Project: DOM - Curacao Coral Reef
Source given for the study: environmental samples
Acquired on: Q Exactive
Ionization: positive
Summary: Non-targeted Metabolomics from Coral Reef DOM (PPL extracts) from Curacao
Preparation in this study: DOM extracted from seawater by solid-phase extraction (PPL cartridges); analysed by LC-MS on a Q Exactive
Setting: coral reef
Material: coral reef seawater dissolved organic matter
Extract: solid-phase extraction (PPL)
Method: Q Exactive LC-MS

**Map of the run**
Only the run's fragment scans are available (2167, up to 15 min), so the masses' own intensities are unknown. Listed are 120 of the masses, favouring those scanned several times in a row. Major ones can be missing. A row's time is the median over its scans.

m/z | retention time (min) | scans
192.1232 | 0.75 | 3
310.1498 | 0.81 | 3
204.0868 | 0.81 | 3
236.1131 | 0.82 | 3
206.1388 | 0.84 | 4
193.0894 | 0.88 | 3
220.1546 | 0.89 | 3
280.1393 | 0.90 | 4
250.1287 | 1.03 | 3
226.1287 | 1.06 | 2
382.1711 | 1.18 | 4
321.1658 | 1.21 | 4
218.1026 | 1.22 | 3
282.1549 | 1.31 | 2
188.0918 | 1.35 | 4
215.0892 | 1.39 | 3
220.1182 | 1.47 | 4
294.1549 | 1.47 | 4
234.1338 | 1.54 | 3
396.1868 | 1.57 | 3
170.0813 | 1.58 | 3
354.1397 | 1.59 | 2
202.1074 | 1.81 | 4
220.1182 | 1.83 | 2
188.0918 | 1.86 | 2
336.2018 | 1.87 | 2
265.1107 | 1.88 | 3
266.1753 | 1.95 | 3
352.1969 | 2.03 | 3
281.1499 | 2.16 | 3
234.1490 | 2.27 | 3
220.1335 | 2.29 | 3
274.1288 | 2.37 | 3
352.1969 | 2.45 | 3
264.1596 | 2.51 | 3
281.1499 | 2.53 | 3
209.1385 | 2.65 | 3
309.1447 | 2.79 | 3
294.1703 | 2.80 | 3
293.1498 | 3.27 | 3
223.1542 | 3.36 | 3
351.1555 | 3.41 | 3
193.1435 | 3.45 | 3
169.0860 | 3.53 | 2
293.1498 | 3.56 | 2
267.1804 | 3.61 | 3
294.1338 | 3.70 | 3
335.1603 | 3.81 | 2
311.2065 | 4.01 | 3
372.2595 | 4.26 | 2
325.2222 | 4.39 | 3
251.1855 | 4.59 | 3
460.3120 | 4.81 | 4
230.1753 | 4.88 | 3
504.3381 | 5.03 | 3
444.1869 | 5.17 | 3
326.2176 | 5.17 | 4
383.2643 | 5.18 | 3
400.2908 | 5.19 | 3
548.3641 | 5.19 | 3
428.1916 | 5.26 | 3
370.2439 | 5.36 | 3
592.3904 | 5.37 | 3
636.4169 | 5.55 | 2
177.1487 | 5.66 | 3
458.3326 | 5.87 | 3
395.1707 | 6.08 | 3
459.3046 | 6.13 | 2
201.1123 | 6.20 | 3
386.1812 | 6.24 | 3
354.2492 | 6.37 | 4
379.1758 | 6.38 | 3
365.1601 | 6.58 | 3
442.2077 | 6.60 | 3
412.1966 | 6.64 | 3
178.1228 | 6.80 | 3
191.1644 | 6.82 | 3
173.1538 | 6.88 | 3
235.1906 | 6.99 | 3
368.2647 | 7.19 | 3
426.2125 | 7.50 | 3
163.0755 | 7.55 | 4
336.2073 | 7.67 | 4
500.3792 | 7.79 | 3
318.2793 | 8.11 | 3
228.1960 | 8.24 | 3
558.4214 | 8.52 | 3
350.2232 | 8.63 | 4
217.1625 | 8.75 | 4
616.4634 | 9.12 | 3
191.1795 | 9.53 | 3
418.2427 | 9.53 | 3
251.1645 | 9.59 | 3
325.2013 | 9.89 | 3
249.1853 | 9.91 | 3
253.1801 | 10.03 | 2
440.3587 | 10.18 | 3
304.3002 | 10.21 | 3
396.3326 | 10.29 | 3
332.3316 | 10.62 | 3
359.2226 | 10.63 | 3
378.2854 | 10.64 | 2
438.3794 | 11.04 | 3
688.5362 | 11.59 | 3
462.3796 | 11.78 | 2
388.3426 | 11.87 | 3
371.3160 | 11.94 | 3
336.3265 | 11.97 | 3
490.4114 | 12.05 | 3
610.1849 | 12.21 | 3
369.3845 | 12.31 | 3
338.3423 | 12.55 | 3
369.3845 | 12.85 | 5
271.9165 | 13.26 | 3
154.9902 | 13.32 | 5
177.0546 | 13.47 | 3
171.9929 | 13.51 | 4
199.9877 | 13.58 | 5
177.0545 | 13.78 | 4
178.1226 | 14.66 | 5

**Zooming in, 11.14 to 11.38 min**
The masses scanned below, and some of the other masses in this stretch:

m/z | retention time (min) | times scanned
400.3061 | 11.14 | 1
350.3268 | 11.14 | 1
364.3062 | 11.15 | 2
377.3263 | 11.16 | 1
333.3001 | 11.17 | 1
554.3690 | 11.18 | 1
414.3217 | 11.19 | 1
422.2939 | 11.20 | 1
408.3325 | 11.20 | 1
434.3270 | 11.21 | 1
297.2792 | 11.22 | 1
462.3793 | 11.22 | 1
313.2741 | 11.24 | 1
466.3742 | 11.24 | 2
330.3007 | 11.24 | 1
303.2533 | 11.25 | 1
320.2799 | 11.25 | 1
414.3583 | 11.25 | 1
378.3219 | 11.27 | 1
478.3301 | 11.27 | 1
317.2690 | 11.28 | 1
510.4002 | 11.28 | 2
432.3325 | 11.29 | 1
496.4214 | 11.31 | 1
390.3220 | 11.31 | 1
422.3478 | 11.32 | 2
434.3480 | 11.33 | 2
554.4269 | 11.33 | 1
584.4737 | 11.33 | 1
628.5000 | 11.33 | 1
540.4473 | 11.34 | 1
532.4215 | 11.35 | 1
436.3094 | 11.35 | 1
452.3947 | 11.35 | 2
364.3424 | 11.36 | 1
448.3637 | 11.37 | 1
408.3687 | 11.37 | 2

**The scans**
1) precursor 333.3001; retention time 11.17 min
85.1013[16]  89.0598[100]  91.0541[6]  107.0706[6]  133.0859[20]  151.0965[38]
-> Tentatively 2-[2-(2-tridecoxyethoxy)ethoxy]ethanol, CCCCCCCCCCCCCOCCOCCOCCO or a related isomer (C19H40O4, [M+H]+). Class: Organooxygen compounds.
Annotated peaks:
- 85.1013 = C6H13+
- 91.0541 = C7H7+
- 107.0706 = C4H11O3+
- 151.0965 = C6H15O4+

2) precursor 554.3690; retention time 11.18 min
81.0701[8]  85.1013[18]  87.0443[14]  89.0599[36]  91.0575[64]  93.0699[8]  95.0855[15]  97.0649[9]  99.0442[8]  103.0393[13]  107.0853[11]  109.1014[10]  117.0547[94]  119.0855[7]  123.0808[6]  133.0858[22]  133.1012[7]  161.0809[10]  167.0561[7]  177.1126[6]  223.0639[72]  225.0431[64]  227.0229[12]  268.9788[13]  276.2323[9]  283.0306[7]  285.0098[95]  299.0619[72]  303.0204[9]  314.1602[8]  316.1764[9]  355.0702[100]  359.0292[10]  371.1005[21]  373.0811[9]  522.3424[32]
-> Likely siloxane background ion.

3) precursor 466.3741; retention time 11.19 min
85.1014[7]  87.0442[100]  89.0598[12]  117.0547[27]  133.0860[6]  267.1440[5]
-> Tentatively CCCCCCCCCCCCCOCCOCCOCCOCCOCC(=O)OC or a related isomer (C24H48O7, [M+NH4]+).
Chance of each structure for C24H48O7 [M+NH4]+:
- CCCCCCCCCCCCCOCCOCCOCCOCCOCC(=O)OC (0.29)
- none of these (0.71)
Annotated peaks:
- 85.1014 = C6H13+
- 87.0442 = C4H7O2+
- 117.0547 = C5H9O3+
- 267.1440 = C11H23O7+

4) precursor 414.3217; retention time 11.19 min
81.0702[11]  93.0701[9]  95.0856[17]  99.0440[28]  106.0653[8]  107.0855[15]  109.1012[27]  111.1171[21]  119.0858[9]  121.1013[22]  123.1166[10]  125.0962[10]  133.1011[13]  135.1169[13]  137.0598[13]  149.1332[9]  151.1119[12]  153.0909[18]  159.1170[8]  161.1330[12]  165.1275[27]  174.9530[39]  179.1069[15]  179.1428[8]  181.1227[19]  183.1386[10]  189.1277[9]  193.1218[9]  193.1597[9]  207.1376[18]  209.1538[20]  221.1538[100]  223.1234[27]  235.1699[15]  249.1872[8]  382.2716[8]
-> Best ion formula, uncertain: C23H44NO5+.
Annotated peaks:
- 81.0702 = C6H9+
- 93.0701 = C7H9+
- 95.0856 = C7H11+
- 99.0440 = C5H7O2+
- 106.0653 = C7H8N+
- 107.0855 = C8H11+
- 109.1012 = C8H13+
- 111.1171 = C8H15+
- 119.0858 = C9H11+
- 121.1013 = C9H13+
- 123.1166 = C9H15+
- 125.0962 = C8H13O+
- 133.1011 = C10H13+
- 135.1169 = C10H15+
- 137.0598 = C8H9O2+
- 149.1332 = C11H17+
- 151.1119 = C10H15O+
- 153.0909 = C9H13O2+
- 159.1170 = C12H15+
- 161.1330 = C12H17+
- 165.1275 = C11H17O+
- 179.1069 = C11H15O2+
- 179.1428 = C12H19O+
- 181.1227 = C11H17O2+
- 183.1386 = C11H19O2+
- 189.1277 = C13H17O+
- 193.1218 = C12H17O2+
- 193.1597 = C13H21O+
- 207.1376 = C13H19O2+
- 209.1538 = C13H21O2+
- 221.1538 = C14H21O2+

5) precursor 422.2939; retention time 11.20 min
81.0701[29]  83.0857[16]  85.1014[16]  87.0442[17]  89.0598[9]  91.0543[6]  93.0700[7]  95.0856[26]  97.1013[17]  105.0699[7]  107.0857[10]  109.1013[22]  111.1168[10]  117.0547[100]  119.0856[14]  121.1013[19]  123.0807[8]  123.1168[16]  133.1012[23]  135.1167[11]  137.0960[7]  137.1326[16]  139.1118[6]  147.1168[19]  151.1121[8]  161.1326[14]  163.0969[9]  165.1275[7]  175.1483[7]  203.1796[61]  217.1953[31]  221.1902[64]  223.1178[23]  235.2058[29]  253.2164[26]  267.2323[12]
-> Ranked ion formulas (unconfirmed): C21H44NO5S+, score 0.57. If C21H44NO5S+: fragment formulas: 267.2323 C17H31O2+, 253.2164 C16H29O2+, 221.1902 C15H25O+, 217.1953 C16H25+, 203.1796 C15H23+, 175.1483 C13H19+, 165.1275 C11H17O+, 163.0969 C7H15O4+, 161.1326 C12H17+, 151.1121 C10H15O+, 147.1168 C11H15+, 139.1118 C9H15O+, 137.1326 C10H17+, 137.0960 C9H13O+, 135.1167 C10H15+, 133.1012 C10H13+, 123.1168 C9H15+, 123.0807 C8H11O+, 121.1013 C9H13+, 119.0856 C9H11+, 117.0547 C5H9O3+, 111.1168 C8H15+, 109.1013 C8H13+, 107.0857 C8H11+, 105.0699 C8H9+, 97.1013 C7H13+, 95.0856 C7H11+, 93.0700 C7H9+, 91.0543 C7H7+, 87.0442 C4H7O2+, 85.1014 C6H13+, 83.0857 C6H11+, 81.0701 C6H9+. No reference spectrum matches.

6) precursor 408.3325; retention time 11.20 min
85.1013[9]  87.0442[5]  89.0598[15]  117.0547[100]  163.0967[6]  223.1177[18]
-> Likely methyl 2-[2-[2-(2-dodecoxyethoxy)ethoxy]ethoxy]acetate, CCCCCCCCCCCCOCCOCCOCCOCC(=O)OC or a close isomer (C21H42O6, [M+NH4]+). Class: Carboxylic acids and derivatives.
Annotated peaks:
- 85.1013 = C6H13+
- 87.0442 = C4H7O2+
- 117.0547 = C5H9O3+
- 163.0967 = C7H15O4+
- 223.1177 = C9H19O6+

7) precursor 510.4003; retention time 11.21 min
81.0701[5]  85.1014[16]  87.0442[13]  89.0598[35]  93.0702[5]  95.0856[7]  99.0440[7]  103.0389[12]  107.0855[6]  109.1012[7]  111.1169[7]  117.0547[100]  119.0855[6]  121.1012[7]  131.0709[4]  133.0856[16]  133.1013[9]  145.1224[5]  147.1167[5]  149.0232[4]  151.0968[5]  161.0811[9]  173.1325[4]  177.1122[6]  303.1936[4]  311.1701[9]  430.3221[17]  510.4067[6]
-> Ion C26H56NO8+, likely [M+NH4]+ of C26H52O8; structure open. Class: Carboxylic acids and derivatives.
Chance of each structure for C26H52O8 [M+NH4]+:
- CCCCCCCCCCCCCOCCOCCOCCOCCOCCOCC(=O)OC (0.52)
- none of these (0.48)
Annotated peaks:
- 81.0701 = C6H9+
- 85.1014 = C6H13+
- 87.0442 = C4H7O2+
- 89.0598 = C4H9O2+
- 93.0702 = C7H9+
- 95.0856 = C7H11+
- 99.0440 = C5H7O2+
- 103.0389 = C4H7O3+
- 107.0855 = C8H11+
- 109.1012 = C8H13+
- 111.1169 = C8H15+
- 117.0547 = C5H9O3+
- 119.0855 = C9H11+
- 121.1012 = C9H13+
- 131.0709 = C6H11O3+
- 133.0856 = C6H13O3+
- 133.1013 = C10H13+
- 145.1224 = C8H17O2+
- 147.1167 = C11H15+
- 149.0232 = C8H5O3+
- 151.0968 = C6H15O4+
- 161.0811 = C7H13O4+
- 173.1325 = C13H17+
- 177.1122 = C8H17O4+
- 311.1701 = C13H27O8+

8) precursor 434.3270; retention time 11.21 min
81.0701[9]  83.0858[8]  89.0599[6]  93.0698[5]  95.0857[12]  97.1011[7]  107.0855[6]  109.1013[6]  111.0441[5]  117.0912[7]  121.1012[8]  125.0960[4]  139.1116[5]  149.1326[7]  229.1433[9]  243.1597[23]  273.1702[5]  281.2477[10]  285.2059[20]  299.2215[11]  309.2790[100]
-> Best ion formula, uncertain: C26H44NO4+.
Annotated peaks:
- 81.0701 = C6H9+
- 83.0858 = C6H11+
- 93.0698 = C7H9+
- 95.0857 = C7H11+
- 97.1011 = C7H13+
- 107.0855 = C8H11+
- 109.1013 = C8H13+
- 111.0441 = C6H7O2+
- 117.0912 = C6H13O2+
- 121.1012 = C9H13+
- 125.0960 = C8H13O+
- 139.1116 = C9H15O+
- 149.1326 = C11H17+
- 229.1433 = C12H21O4+
- 243.1597 = C13H23O4+
- 281.2477 = C18H33O2+
- 285.2059 = C16H29O4+
- 299.2215 = C17H31O4+
- 309.2790 = C20H37O2+

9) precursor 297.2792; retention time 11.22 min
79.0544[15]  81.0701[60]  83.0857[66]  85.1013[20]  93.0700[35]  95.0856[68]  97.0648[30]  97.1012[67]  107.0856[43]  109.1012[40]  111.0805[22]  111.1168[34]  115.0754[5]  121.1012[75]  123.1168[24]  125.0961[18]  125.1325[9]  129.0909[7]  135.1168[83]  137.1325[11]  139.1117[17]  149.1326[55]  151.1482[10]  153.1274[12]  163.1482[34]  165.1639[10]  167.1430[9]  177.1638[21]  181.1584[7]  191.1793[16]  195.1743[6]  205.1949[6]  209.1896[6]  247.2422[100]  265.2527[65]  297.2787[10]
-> Ion C19H37O2+, likely [M+H]+ of C19H36O2; structure open. Class: Fatty Acyls.
Annotated peaks:
- 79.0544 = C6H7+
- 81.0701 = C6H9+
- 83.0857 = C6H11+
- 85.1013 = C6H13+
- 93.0700 = C7H9+
- 95.0856 = C7H11+
- 97.0648 = C6H9O+
- 97.1012 = C7H13+
- 107.0856 = C8H11+
- 109.1012 = C8H13+
- 111.0805 = C7H11O+
- 111.1168 = C8H15+
- 115.0754 = C6H11O2+
- 121.1012 = C9H13+
- 123.1168 = C9H15+
- 125.0961 = C8H13O+
- 125.1325 = C9H17+
- 129.0909 = C7H13O2+
- 135.1168 = C10H15+
- 137.1325 = C10H17+
- 139.1117 = C9H15O+
- 149.1326 = C11H17+
- 151.1482 = C11H19+
- 153.1274 = C10H17O+
- 163.1482 = C12H19+
- 165.1639 = C12H21+
- 167.1430 = C11H19O+
- 181.1584 = C12H21O+
- 195.1743 = C13H23O+
- 209.1896 = C14H25O+
- 247.2422 = C18H31+
- 265.2527 = C18H33O+
- 297.2787 = C19H37O2+ (precursor)

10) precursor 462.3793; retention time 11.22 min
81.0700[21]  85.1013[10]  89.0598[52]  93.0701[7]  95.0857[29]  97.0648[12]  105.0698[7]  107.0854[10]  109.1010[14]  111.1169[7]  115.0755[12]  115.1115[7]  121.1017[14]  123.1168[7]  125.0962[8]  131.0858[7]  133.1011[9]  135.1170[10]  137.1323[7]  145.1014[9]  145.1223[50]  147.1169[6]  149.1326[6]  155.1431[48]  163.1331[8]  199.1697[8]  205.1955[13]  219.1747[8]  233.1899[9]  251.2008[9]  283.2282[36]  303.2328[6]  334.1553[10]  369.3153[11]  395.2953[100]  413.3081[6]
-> By mass alone: 163.1331 C8H19O3+, 155.1431 C10H19O+, 149.1326 C11H17+, 147.1169 C11H15+, 145.1223 C8H17O2+, 145.1014 C11H13+, 137.1323 C10H17+, 135.1170 C10H15+, 133.1011 C10H13+, 131.0858 C10H11+, 125.0962 C8H13O+, 123.1168 C9H15+, 121.1017 C9H13+, 115.1115 C7H15O+, 115.0755 C6H11O2+, 111.1169 C8H15+, 109.1010 C8H13+, 107.0854 C8H11+, 105.0698 C8H9+, 97.0648 C6H9O+, 95.0857 C7H11+, 93.0701 C7H9+, 89.0598 C4H9O2+, 85.1013 C6H13+, 81.0700 C6H9+. Possible markers: 89.0598 (polyethylene glycol unit). No formula scored well. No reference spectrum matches.

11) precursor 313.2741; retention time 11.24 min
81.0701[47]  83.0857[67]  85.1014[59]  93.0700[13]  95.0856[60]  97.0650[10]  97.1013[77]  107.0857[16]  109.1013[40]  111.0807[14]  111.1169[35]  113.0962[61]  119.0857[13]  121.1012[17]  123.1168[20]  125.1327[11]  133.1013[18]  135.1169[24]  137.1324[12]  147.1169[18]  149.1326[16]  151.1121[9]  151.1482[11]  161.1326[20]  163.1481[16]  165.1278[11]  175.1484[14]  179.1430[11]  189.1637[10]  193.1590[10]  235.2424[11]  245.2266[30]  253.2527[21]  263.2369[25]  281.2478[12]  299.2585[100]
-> Ion formula C19H37O3+; adduct and structure open. Class: Fatty Acyls.
Annotated peaks:
- 81.0701 = C6H9+
- 83.0857 = C6H11+
- 85.1014 = C6H13+
- 93.0700 = C7H9+
- 95.0856 = C7H11+
- 97.0650 = C6H9O+
- 97.1013 = C7H13+
- 107.0857 = C8H11+
- 109.1013 = C8H13+
- 111.0807 = C7H11O+
- 111.1169 = C8H15+
- 113.0962 = C7H13O+
- 119.0857 = C9H11+
- 121.1012 = C9H13+
- 123.1168 = C9H15+
- 125.1327 = C9H17+
- 133.1013 = C10H13+
- 135.1169 = C10H15+
- 137.1324 = C10H17+
- 147.1169 = C11H15+
- 149.1326 = C11H17+
- 151.1121 = C10H15O+
- 151.1482 = C11H19+
- 161.1326 = C12H17+
- 163.1481 = C12H19+
- 165.1278 = C11H17O+
- 235.2424 = C17H31+
- 245.2266 = C18H29+
- 253.2527 = C17H33O+
- 263.2369 = C18H31O+
- 281.2478 = C18H33O2+
- 299.2585 = C18H35O3+

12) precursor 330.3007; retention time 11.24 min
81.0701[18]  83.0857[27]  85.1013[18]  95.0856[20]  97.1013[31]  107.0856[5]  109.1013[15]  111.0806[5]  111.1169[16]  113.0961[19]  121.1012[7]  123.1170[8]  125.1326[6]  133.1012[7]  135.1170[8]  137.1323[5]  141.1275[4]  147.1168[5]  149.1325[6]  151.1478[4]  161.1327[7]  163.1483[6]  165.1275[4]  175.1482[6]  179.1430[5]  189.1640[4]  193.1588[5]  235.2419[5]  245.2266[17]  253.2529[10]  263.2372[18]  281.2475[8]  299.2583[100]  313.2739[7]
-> Ion formula C19H40NO3+; adduct and structure open.
Annotated peaks:
- 81.0701 = C6H9+
- 83.0857 = C6H11+
- 85.1013 = C6H13+
- 95.0856 = C7H11+
- 97.1013 = C7H13+
- 107.0856 = C8H11+
- 109.1013 = C8H13+
- 111.0806 = C7H11O+
- 111.1169 = C8H15+
- 113.0961 = C7H13O+
- 121.1012 = C9H13+
- 123.1170 = C9H15+
- 125.1326 = C9H17+
- 133.1012 = C10H13+
- 135.1170 = C10H15+
- 137.1323 = C10H17+
- 141.1275 = C9H17O+
- 147.1168 = C11H15+
- 149.1325 = C11H17+
- 151.1478 = C11H19+
- 161.1327 = C12H17+
- 163.1483 = C12H19+
- 165.1275 = C11H17O+
- 175.1482 = C13H19+
- 179.1430 = C12H19O+
- 235.2419 = C17H31+
- 245.2266 = C18H29+
- 253.2529 = C17H33O+
- 263.2372 = C18H31O+
- 281.2475 = C18H33O2+
- 299.2583 = C18H35O3+
- 313.2739 = C19H37O3+

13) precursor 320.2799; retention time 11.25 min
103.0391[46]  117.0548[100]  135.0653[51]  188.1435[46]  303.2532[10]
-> Ion C17H38NO4+, likely [M+NH4]+ of C17H34O4; structure open.
Chance of each structure for C17H34O4 [M+NH4]+:
- methyl 2-(2-dodecoxyethoxy)acetate, CCCCCCCCCCCCOCCOCC(=O)OC (0.42)
- none of these (0.58)
Annotated peaks:
- 103.0391 = C4H7O3+
- 117.0548 = C5H9O3+
- 135.0653 = C5H11O4+
- 303.2532 = C17H35O4+

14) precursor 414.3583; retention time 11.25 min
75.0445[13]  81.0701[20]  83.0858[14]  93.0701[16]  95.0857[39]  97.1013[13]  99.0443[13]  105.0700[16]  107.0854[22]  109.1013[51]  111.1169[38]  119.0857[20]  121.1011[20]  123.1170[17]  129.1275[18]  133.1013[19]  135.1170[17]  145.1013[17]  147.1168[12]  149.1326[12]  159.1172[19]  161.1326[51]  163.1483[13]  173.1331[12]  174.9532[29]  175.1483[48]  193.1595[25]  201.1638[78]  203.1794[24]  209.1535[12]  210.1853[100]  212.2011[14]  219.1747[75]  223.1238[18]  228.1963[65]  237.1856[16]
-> Best ion formula, uncertain: C24H48NO4+.
Annotated peaks:
- 75.0445 = C3H7O2+
- 81.0701 = C6H9+
- 83.0858 = C6H11+
- 93.0701 = C7H9+
- 95.0857 = C7H11+
- 97.1013 = C7H13+
- 99.0443 = C5H7O2+
- 105.0700 = C8H9+
- 107.0854 = C8H11+
- 109.1013 = C8H13+
- 111.1169 = C8H15+
- 119.0857 = C9H11+
- 121.1011 = C9H13+
- 123.1170 = C9H15+
- 129.1275 = C8H17O+
- 133.1013 = C10H13+
- 135.1170 = C10H15+
- 145.1013 = C11H13+
- 147.1168 = C11H15+
- 149.1326 = C11H17+
- 159.1172 = C12H15+
- 161.1326 = C12H17+
- 163.1483 = C12H19+
- 173.1331 = C13H17+
- 175.1483 = C13H19+
- 193.1595 = C13H21O+
- 201.1638 = C15H21+
- 203.1794 = C15H23+
- 209.1535 = C13H21O2+
- 210.1853 = C13H24NO+
- 212.2011 = C13H26NO+
- 219.1747 = C15H23O+
- 228.1963 = C13H26NO2+

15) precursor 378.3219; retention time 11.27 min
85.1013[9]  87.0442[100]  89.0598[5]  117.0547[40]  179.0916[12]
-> Ion C20H44NO5+, likely [M+NH4]+ of C20H40O5; structure open.
Chance of each structure for C20H40O5 [M+NH4]+:
- 2-[2-(2-dodecoxyethoxy)ethoxy]ethyl acetate, CCCCCCCCCCCCOCCOCCOCCOC(C)=O (0.07)
- methyl 3-[2-(2-dodecoxyethoxy)ethoxy]propanoate, CCCCCCCCCCCCOCCOCCOCCC(=O)OC (0.04)
- none of these (0.89)
Annotated peaks:
- 85.1013 = C6H13+
- 87.0442 = C4H7O2+
- 117.0547 = C5H9O3+
- 179.0916 = C7H15O5+

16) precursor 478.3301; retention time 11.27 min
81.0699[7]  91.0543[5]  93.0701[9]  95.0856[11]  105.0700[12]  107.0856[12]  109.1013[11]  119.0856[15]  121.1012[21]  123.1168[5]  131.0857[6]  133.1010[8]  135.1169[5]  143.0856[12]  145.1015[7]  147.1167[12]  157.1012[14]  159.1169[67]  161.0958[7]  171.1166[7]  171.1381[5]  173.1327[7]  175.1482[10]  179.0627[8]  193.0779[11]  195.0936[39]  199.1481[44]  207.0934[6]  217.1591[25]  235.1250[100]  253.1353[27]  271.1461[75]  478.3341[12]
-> By mass alone: 173.1327 C13H17+, 171.1166 C13H15+, 161.0958 C11H13O+, 159.1169 C12H15+, 157.1012 C12H13+, 147.1167 C11H15+, 145.1015 C11H13+, 143.0856 C11H11+, 133.1010 C10H13+, 131.0857 C10H11+, 121.1012 C9H13+, 119.0856 C9H11+, 109.1013 C8H13+, 107.0856 C8H11+, 105.0700 C8H9+, 95.0856 C7H11+, 93.0701 C7H9+, 81.0699 C6H9+. Ranked ion formulas (unconfirmed): C24H49NO6P+, score 0.47. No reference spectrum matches.

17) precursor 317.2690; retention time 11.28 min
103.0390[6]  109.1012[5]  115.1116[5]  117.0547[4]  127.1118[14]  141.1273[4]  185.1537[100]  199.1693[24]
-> Ion C18H37O4+, likely [M+H]+ of C18H36O4; structure open.
Annotated peaks:
- 103.0390 = C4H7O3+
- 109.1012 = C8H13+
- 115.1116 = C7H15O+
- 117.0547 = C5H9O3+
- 127.1118 = C8H15O+
- 141.1273 = C9H17O+
- 185.1537 = C11H21O2+
- 199.1693 = C12H23O2+

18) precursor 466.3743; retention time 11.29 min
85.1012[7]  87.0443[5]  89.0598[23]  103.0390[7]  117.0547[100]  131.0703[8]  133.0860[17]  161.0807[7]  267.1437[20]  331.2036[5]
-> Tentatively CCCCCCCCCCCCCOCCOCCOCCOCCOCC(=O)OC or a related isomer (C24H48O7, [M+NH4]+). Class: Carboxylic acids and derivatives.
Annotated peaks:
- 85.1012 = C6H13+
- 87.0443 = C4H7O2+
- 103.0390 = C4H7O3+
- 117.0547 = C5H9O3+
- 131.0703 = C6H11O3+
- 161.0807 = C7H13O4+
- 267.1437 = C11H23O7+

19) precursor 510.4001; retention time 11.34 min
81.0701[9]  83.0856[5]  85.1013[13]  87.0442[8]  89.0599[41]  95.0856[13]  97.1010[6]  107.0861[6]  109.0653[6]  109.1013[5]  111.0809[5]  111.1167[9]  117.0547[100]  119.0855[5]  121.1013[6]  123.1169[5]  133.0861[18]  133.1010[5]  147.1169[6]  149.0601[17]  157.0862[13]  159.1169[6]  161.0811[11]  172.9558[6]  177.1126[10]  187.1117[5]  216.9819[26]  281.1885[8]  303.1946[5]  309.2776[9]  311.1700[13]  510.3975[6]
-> Ion C26H56NO8+, likely [M+NH4]+ of C26H52O8; structure open. A better scan would help confirm this.
Chance of each structure for C26H52O8 [M+NH4]+:
- CCCCCCCCCCCCCOCCOCCOCCOCCOCCOCC(=O)OC (0.13)
- CCCCCCCCCCCCOCCOCCOCCOCCOCCOCCC(=O)OC (0.03)
- none of these (0.84)
Annotated peaks:
- 81.0701 = C6H9+
- 83.0856 = C6H11+
- 85.1013 = C6H13+
- 87.0442 = C4H7O2+
- 89.0599 = C4H9O2+
- 95.0856 = C7H11+
- 97.1010 = C7H13+
- 107.0861 = C8H11+
- 109.0653 = C7H9O+
- 109.1013 = C8H13+
- 111.0809 = C7H11O+
- 111.1167 = C8H15+
- 117.0547 = C5H9O3+
- 119.0855 = C9H11+
- 121.1013 = C9H13+
- 123.1169 = C9H15+
- 133.0861 = C6H13O3+
- 133.1010 = C10H13+
- 147.1169 = C11H15+
- 149.0601 = C9H9O2+
- 157.0862 = C8H13O3+
- 159.1169 = C12H15+
- 161.0811 = C7H13O4+
- 177.1126 = C8H17O4+
- 187.1117 = C13H15O+
- 311.1700 = C13H27O8+
- 510.3975 = C26H56NO8+ (precursor)

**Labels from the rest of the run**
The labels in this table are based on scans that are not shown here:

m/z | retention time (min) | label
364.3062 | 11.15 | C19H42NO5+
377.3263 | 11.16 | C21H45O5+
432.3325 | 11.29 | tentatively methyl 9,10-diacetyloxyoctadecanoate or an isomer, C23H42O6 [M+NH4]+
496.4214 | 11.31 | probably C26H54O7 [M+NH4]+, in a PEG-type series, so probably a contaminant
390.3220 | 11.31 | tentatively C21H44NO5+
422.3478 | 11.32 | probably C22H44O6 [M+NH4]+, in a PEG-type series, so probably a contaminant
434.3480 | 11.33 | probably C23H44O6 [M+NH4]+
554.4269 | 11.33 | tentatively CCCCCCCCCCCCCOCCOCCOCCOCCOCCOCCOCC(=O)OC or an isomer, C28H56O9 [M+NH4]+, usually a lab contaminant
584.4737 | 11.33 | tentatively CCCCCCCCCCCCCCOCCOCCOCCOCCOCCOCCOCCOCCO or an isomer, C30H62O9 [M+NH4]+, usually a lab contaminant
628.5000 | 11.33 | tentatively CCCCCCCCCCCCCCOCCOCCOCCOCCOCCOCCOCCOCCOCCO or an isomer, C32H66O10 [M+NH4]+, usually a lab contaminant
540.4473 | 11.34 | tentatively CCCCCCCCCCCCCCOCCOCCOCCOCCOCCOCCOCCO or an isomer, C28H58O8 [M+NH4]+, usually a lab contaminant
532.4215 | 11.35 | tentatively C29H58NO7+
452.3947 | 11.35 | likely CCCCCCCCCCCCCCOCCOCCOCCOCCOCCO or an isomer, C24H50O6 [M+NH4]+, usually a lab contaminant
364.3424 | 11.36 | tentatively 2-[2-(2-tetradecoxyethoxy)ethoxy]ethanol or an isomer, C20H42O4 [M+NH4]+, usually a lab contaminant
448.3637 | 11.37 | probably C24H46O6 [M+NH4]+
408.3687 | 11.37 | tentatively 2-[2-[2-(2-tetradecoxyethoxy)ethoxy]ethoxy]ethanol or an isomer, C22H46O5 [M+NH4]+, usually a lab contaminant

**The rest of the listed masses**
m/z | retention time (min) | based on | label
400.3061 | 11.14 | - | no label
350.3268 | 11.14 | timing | probably [M+NH4]+ of the molecule that gives 333.3001 (tentatively 2-[2-(2-tridecoxyethoxy)ethoxy]ethanol or an isomer), usually a lab contaminant
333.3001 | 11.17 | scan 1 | tentatively 2-[2-(2-tridecoxyethoxy)ethoxy]ethanol or an isomer, C19H40O4 [M+H]+, usually a lab contaminant
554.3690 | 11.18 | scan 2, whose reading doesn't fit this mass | no label
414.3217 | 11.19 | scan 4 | tentatively C23H44NO5+, in a PEG-type series, so probably a contaminant
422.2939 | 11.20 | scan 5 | no label
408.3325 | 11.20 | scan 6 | likely methyl 2-[2-[2-(2-dodecoxyethoxy)ethoxy]ethoxy]acetate or an isomer, C21H42O6 [M+NH4]+, usually a lab contaminant
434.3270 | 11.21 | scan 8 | tentatively C26H44NO4+
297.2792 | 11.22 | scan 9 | probably C19H36O2 [M+H]+
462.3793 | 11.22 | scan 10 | no label
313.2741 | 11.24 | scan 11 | C19H37O3+
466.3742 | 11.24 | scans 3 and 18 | tentatively CCCCCCCCCCCCCOCCOCCOCCOCCOCC(=O)OC or an isomer, C24H48O7 [M+NH4]+, usually a lab contaminant
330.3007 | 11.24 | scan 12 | C19H40NO3+
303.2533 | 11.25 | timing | probably [M+H]+ of the molecule that gives 320.2799 (C17H34O4)
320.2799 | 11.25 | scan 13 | probably C17H34O4 [M+NH4]+
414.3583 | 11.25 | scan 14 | tentatively C24H48NO4+
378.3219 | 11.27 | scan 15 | probably C20H40O5 [M+NH4]+, in a PEG-type series, so probably a contaminant
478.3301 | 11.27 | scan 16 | no label
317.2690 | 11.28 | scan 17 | probably C18H36O4 [M+H]+
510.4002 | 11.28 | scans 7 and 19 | probably C26H52O8 [M+NH4]+, in a PEG-type series, so probably a contaminant
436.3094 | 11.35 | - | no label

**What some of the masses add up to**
- At 11.17 min, 2 masses probably come from one molecule, tentatively 2-[2-(2-tridecoxyethoxy)ethoxy]ethanol or an isomer (C19H40O4), usually a lab contaminant: 333.3001 [M+H]+ and 350.3268 [M+NH4]+.
- At 11.25 min, 2 masses probably come from one molecule, C17H34O4: 320.2799 [M+NH4]+ and 303.2533 [M+H]+.